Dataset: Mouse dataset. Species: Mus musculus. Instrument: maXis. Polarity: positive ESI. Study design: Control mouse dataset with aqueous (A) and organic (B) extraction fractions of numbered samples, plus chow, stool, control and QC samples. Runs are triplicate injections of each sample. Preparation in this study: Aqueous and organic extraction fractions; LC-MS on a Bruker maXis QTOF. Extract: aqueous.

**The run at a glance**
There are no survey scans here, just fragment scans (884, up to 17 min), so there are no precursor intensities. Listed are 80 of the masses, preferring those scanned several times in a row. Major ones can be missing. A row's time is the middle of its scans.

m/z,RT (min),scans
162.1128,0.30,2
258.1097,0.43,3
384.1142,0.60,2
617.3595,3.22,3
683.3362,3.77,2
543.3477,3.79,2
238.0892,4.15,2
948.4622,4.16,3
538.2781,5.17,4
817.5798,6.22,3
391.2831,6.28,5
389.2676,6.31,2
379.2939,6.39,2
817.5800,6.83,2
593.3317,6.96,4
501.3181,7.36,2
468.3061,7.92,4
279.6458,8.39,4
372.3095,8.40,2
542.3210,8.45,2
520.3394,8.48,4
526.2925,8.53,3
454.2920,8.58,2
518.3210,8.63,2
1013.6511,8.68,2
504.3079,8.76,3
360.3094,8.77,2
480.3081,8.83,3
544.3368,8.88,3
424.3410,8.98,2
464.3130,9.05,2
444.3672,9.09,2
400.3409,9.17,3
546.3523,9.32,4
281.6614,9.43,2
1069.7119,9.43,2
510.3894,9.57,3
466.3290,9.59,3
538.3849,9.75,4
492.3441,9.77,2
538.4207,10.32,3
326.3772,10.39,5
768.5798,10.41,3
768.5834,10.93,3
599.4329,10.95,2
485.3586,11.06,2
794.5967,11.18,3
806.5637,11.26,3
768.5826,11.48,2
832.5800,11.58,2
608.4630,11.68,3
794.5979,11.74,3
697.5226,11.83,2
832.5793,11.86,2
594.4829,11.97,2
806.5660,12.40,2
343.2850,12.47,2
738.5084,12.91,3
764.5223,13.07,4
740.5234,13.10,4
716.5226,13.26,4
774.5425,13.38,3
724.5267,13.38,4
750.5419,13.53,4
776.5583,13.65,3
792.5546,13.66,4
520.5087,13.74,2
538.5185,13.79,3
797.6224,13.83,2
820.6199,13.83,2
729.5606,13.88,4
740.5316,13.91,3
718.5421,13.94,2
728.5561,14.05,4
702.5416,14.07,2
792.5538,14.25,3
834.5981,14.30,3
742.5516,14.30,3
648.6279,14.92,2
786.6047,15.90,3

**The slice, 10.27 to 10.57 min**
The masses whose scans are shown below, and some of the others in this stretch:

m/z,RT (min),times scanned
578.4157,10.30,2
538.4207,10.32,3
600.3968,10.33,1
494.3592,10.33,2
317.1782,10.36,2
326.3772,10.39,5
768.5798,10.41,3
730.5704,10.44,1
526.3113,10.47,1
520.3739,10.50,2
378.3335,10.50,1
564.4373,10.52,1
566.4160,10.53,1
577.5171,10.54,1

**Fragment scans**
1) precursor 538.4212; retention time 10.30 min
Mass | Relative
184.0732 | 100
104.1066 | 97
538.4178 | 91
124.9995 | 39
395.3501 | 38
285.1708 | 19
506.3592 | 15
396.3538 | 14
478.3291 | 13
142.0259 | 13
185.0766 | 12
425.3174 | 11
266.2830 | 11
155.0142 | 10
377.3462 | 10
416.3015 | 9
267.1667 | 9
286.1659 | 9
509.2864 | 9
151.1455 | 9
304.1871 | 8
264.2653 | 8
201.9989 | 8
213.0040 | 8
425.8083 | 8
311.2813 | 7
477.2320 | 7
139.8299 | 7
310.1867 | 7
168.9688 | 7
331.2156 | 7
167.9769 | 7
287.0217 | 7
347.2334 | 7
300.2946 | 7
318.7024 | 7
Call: Tentatively the lipid LPC O-20:0 (C28H60NO6P, [M+H]+). Estimated probability 0.61.
Peak assignments:
  m/z 104.1066 C5H14NO+
  m/z 124.9995 C2H6O4P+
  m/z 142.0259 C2H9NO4P+
  m/z 266.2830 C18H36N+
  m/z 395.3501 C25H47O3+
  m/z 425.3174 C25H46O3P+
  m/z 538.4178 C28H61NO6P+ precursor

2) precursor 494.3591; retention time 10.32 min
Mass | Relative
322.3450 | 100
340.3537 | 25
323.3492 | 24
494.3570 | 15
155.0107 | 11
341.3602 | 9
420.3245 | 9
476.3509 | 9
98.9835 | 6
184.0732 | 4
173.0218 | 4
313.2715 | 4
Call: Level 3: C25H52NO6P | [M+H]+ | LPE O-20:1 or isomer. Class: ether lysophosphatidylethanolamine.
Peak assignments:
  m/z 155.0107 C3H8O5P+
  m/z 322.3450 C22H44N+ (C3H9O6P lost)
  m/z 420.3245 C22H47NO4P+ (C3H6O2 lost)
  m/z 476.3509 C25H51NO5P+ (H2O lost)
  m/z 494.3570 C25H53NO6P+ precursor

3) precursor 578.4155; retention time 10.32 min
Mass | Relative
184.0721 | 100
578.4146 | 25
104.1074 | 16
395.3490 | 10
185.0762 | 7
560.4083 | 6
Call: [M+H]+ of LPC 22:1, C30H60NO7P (rule-based lipid annotation).
Peak assignments:
  m/z 104.1074 C5H14NO+
  m/z 395.3490 C25H47O3+ (C5H14NO4P lost)
  m/z 560.4083 C30H59NO6P+ (H2O lost)
  m/z 578.4146 C30H61NO7P+ precursor

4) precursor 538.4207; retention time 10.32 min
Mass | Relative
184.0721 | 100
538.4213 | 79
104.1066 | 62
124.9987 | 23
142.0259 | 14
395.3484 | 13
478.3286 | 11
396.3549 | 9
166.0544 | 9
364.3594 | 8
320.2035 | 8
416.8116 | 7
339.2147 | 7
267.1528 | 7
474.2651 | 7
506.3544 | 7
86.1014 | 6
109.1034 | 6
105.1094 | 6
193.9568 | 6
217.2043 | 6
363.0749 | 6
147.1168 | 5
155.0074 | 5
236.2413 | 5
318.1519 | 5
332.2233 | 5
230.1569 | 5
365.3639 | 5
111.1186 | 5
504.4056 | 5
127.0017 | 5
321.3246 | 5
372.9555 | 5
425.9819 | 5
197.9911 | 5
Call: Probably PC O-20:0, C28H60NO6P, as [M+H]+. Estimated probability 0.73.
Peak assignments:
  m/z 104.1066 C5H14NO+
  m/z 124.9987 C2H6O4P+
  m/z 142.0259 C2H9NO4P+
  m/z 147.1168 C11H15+
  m/z 395.3484 C25H47O3+
  m/z 538.4213 C28H61NO6P+ precursor

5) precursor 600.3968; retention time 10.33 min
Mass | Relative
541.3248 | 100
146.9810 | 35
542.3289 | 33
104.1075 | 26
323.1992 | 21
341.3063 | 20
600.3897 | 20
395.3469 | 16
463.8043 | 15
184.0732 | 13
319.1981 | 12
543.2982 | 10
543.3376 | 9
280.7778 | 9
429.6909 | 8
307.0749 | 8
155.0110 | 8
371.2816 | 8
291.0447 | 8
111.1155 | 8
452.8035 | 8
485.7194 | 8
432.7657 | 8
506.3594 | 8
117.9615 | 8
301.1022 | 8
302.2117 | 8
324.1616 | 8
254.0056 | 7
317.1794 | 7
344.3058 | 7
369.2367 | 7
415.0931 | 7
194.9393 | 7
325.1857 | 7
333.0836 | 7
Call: Appears at about the same time as scan 3, and the two masses fit one molecule, C30H60NO7P, as [M+H]+ there and [M+Na]+ here. Probably LPC 22:1, C30H60NO7P, as [M+Na]+. Estimated probability 0.76.
Peak assignments:
  m/z 104.1075 C5H14NO+
  m/z 111.1155 C8H15+
  m/z 146.9810 C2H5NaO4P+
  m/z 302.2117 C19H28NO2+
  m/z 341.3063 C21H41O3+
  m/z 369.2367 C17H38O6P+
  m/z 395.3469 C23H48NaO3+
  m/z 541.3248 C27H51NaO7P+ (C3H9N lost)
  m/z 543.3376 C27H53NaO7P+ (C3H7N lost)

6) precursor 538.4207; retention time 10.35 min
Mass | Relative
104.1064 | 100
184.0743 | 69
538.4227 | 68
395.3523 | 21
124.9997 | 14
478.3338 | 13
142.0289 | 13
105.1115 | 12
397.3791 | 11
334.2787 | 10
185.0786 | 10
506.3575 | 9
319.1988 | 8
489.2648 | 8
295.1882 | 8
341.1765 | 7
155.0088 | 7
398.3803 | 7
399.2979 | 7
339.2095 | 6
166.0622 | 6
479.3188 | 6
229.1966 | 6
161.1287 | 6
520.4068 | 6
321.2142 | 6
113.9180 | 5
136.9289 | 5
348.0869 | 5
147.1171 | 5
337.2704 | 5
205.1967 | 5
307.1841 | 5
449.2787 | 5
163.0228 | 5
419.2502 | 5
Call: Likely formula C28H60NO6P ([M+H]+, ion C28H61NO6P+). Estimated probability 0.80. Likely class: Glycerophospholipids.
Peak assignments:
  m/z 104.1064 C5H14NO+
  m/z 124.9997 C2H6O4P+
  m/z 147.1171 C11H15+
  m/z 155.0088 C3H8O5P+
  m/z 166.0622 C5H13NO3P+
  m/z 395.3523 C25H47O3+
  m/z 538.4227 C28H61NO6P+ precursor

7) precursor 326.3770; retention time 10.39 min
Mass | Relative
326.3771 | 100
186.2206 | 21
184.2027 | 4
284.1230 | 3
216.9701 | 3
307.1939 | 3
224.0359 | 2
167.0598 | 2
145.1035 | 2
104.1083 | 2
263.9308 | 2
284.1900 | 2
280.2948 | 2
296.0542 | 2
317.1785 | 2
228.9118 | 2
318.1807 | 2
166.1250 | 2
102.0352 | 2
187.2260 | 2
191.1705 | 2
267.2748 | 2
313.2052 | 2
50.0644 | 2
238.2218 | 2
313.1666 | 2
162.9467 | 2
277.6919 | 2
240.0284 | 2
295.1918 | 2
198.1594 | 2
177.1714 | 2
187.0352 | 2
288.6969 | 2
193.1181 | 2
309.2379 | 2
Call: Tentatively Didecyl-dimethylammonium, CCCCCCCCCC[N+](C)(C)CCCCCCCCCC or a related isomer (C22H48N, [M]+).

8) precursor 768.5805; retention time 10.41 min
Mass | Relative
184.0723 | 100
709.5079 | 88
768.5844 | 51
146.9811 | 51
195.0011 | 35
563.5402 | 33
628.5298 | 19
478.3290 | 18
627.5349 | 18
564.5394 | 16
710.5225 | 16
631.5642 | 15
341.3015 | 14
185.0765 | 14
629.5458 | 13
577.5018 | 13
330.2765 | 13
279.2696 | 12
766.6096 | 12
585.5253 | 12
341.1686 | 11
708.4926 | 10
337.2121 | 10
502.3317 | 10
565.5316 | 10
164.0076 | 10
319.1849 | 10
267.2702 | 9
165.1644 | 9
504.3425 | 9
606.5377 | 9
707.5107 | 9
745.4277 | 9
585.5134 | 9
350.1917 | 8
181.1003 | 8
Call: Losses from the precursor: C3H9N to 709.5079. Low-mass fragments fit 165.1644 C12H21+.

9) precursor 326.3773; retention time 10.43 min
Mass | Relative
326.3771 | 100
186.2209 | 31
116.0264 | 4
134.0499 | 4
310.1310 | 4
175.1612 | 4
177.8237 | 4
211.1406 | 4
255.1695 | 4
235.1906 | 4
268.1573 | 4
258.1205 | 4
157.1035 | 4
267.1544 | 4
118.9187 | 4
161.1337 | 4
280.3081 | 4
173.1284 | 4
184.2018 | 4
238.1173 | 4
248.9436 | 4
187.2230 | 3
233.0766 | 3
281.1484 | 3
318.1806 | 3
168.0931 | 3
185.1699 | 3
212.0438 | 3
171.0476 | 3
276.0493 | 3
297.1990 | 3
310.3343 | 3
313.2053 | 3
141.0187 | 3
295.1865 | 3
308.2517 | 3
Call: Tentatively Didecyl-dimethylammonium, CCCCCCCCCC[N+](C)(C)CCCCCCCCCC or a related isomer (C22H48N, [M]+).

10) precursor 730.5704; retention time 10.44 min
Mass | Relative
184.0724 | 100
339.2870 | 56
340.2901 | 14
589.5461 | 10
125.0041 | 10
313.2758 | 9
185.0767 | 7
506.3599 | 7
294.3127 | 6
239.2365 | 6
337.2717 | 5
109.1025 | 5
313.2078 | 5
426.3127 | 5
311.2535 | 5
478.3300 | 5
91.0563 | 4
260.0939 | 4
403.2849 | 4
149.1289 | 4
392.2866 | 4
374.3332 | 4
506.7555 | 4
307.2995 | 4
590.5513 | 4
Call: Composition C41H81NO7P+; not identified further. Estimated probability 0.98. Likely class: Glycerophospholipids.
Peak assignments:
  m/z 239.2365 C16H31O+
  m/z 294.3127 C20H40N+
  m/z 307.2995 C21H39O+
  m/z 337.2717 C21H37O3+
  m/z 339.2870 C21H39O3+
  m/z 426.3127 C24H45NO3P+
  m/z 478.3300 C24H49NO6P+
  m/z 506.3599 C26H53NO6P+

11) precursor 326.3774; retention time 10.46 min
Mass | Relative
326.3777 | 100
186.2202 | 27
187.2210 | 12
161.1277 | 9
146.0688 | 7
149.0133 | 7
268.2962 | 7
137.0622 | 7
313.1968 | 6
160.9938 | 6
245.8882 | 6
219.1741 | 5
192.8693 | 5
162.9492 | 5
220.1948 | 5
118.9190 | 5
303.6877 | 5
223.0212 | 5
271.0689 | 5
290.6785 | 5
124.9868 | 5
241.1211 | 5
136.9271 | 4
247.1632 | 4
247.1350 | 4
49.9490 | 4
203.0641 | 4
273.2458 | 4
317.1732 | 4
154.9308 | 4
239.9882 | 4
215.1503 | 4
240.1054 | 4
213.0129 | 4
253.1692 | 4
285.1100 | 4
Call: Tentative composition C22H48N+.

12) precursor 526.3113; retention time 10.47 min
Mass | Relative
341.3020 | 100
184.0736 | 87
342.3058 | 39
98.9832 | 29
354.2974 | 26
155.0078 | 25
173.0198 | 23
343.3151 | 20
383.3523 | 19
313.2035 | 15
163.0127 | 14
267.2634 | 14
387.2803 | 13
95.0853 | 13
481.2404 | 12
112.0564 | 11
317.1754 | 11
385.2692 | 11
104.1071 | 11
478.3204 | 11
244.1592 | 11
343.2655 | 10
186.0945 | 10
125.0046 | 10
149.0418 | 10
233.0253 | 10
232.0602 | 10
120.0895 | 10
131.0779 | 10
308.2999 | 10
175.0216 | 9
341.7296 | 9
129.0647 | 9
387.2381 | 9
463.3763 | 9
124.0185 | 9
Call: Tentatively the lipid LPS 18:0 (C24H48NO9P, [M+H]+). Estimated probability 0.59.
Peak assignments:
  m/z 95.0853 C7H11+
  m/z 98.9832 H4O4P+
  m/z 104.1071 C5H14NO+
  m/z 173.0198 C3H10O6P+
  m/z 232.0602 C12H10NO4+
  m/z 341.3020 C21H41O3+ (C3H8NO6P lost)
  m/z 354.2974 C21H40NO3+ (C3H9O6P lost)
  m/z 385.2692 C18H42O6P+ (C6H7NO3 lost)

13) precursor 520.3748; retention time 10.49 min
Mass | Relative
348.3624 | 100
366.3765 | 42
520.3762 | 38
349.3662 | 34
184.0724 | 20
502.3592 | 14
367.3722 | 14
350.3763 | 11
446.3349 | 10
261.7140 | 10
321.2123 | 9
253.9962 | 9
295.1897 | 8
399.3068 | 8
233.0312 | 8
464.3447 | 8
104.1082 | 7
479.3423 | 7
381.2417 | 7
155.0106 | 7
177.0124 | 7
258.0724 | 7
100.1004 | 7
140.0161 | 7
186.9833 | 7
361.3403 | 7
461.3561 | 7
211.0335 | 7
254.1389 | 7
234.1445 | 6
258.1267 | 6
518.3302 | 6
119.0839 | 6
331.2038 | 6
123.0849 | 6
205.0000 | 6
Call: Tentative composition C27H55NO6P+. Estimated probability 0.85. Likely class: Glycerophospholipids.
Peak assignments:
  m/z 155.0106 C3H8O5P+
  m/z 331.2038 C17H32O4P+ (C10H23NO2 lost)
  m/z 348.3624 C24H46N+ (C3H9O6P lost)
  m/z 350.3763 C24H48N+ (C3H7O6P lost)
  m/z 381.2417 C18H38O6P+ (C9H17N lost)
  m/z 520.3762 C27H55NO6P+ precursor

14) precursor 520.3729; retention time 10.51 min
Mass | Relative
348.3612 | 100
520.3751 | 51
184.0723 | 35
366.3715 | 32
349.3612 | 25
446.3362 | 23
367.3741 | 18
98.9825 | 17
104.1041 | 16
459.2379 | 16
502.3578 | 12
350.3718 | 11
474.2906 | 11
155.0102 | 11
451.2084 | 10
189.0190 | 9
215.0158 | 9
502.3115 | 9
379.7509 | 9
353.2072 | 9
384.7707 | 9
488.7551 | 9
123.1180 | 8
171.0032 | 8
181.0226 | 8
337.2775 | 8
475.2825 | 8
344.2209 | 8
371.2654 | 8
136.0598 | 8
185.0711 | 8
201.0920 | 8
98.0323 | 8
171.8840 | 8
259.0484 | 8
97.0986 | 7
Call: Tentative composition C27H55NO6P+. Estimated probability 0.74. Likely class: Glycerophospholipids.
Peak assignments:
  m/z 155.0102 C3H8O5P+
  m/z 344.2209 C14H35NO6P+ (C13H20 lost)
  m/z 348.3612 C24H46N+ (C3H9O6P lost)
  m/z 353.2072 C16H34O6P+ (C11H21N lost)
  m/z 366.3715 C24H48NO+ (C3H7O5P lost)
  m/z 446.3362 C24H49NO4P+ (C3H6O2 lost)
  m/z 520.3751 C27H55NO6P+ precursor

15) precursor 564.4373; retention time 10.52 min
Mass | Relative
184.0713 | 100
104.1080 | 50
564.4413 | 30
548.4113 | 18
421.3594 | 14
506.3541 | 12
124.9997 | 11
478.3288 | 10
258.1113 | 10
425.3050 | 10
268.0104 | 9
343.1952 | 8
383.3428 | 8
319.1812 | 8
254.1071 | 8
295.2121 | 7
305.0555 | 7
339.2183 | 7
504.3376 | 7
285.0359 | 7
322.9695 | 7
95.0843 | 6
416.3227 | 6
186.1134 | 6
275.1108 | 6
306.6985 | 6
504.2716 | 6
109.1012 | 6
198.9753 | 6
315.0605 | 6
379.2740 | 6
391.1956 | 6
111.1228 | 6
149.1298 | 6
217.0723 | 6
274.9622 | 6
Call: Composition C30H63NO6P+; not identified further.

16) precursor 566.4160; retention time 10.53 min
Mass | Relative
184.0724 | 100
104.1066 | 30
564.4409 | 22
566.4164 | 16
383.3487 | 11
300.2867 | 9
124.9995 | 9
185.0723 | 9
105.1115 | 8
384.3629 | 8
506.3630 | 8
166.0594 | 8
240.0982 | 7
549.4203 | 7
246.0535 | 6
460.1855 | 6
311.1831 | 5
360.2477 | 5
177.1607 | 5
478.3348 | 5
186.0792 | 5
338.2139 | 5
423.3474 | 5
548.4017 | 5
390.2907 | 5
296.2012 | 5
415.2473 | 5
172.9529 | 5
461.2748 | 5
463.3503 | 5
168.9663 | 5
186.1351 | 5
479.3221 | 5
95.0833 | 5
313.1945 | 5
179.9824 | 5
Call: Fragments are those of a lysophosphatidylcholine. Mass fits LPC 21:0, C29H60NO7P, as [M+H]+.
Peak assignments:
  m/z 104.1066 C5H14NO+
  m/z 124.9995 C2H6O4P+
  m/z 240.0982 C8H19NO5P+
  m/z 296.2012 C20H26NO+
  m/z 383.3487 C24H47O3+ (C5H14NO4P lost)
  m/z 384.3629 C27H46N+
  m/z 423.3474 C26H47O4+
  m/z 566.4164 C29H61NO7P+ precursor

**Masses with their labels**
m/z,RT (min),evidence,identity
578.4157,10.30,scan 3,"LPC 22:1, C30H60NO7P [M+H]+"
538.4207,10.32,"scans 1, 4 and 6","likely PC O-20:0, C28H60NO6P [M+H]+"
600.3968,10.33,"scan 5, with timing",probably [M+Na]+ of the molecule that gives 578.4157 (LPC 22:1)
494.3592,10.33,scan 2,"tentatively LPE O-20:1 or an isomer, C25H52NO6P [M+H]+"
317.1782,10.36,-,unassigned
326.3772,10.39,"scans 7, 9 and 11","tentatively Didecyl-dimethylammonium or an isomer, C22H48N [M]+, usually a lab contaminant"
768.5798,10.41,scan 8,unassigned
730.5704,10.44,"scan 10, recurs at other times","C41H81NO7P+ (perhaps background, or a peak's tail)"
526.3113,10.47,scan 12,"tentatively LPS 18:0, C24H48NO9P [M+H]+"
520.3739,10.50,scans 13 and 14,tentatively C27H55NO6P+
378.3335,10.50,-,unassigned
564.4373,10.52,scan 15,probably C30H63NO6P+
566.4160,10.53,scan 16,"LPC 21:0, C29H60NO7P [M+H]+"
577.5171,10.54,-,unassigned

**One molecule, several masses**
- At 10.30 min, 2 masses probably come from one molecule, LPC 22:1 (C30H60NO7P): 578.4157 [M+H]+ and 600.3968 [M+Na]+.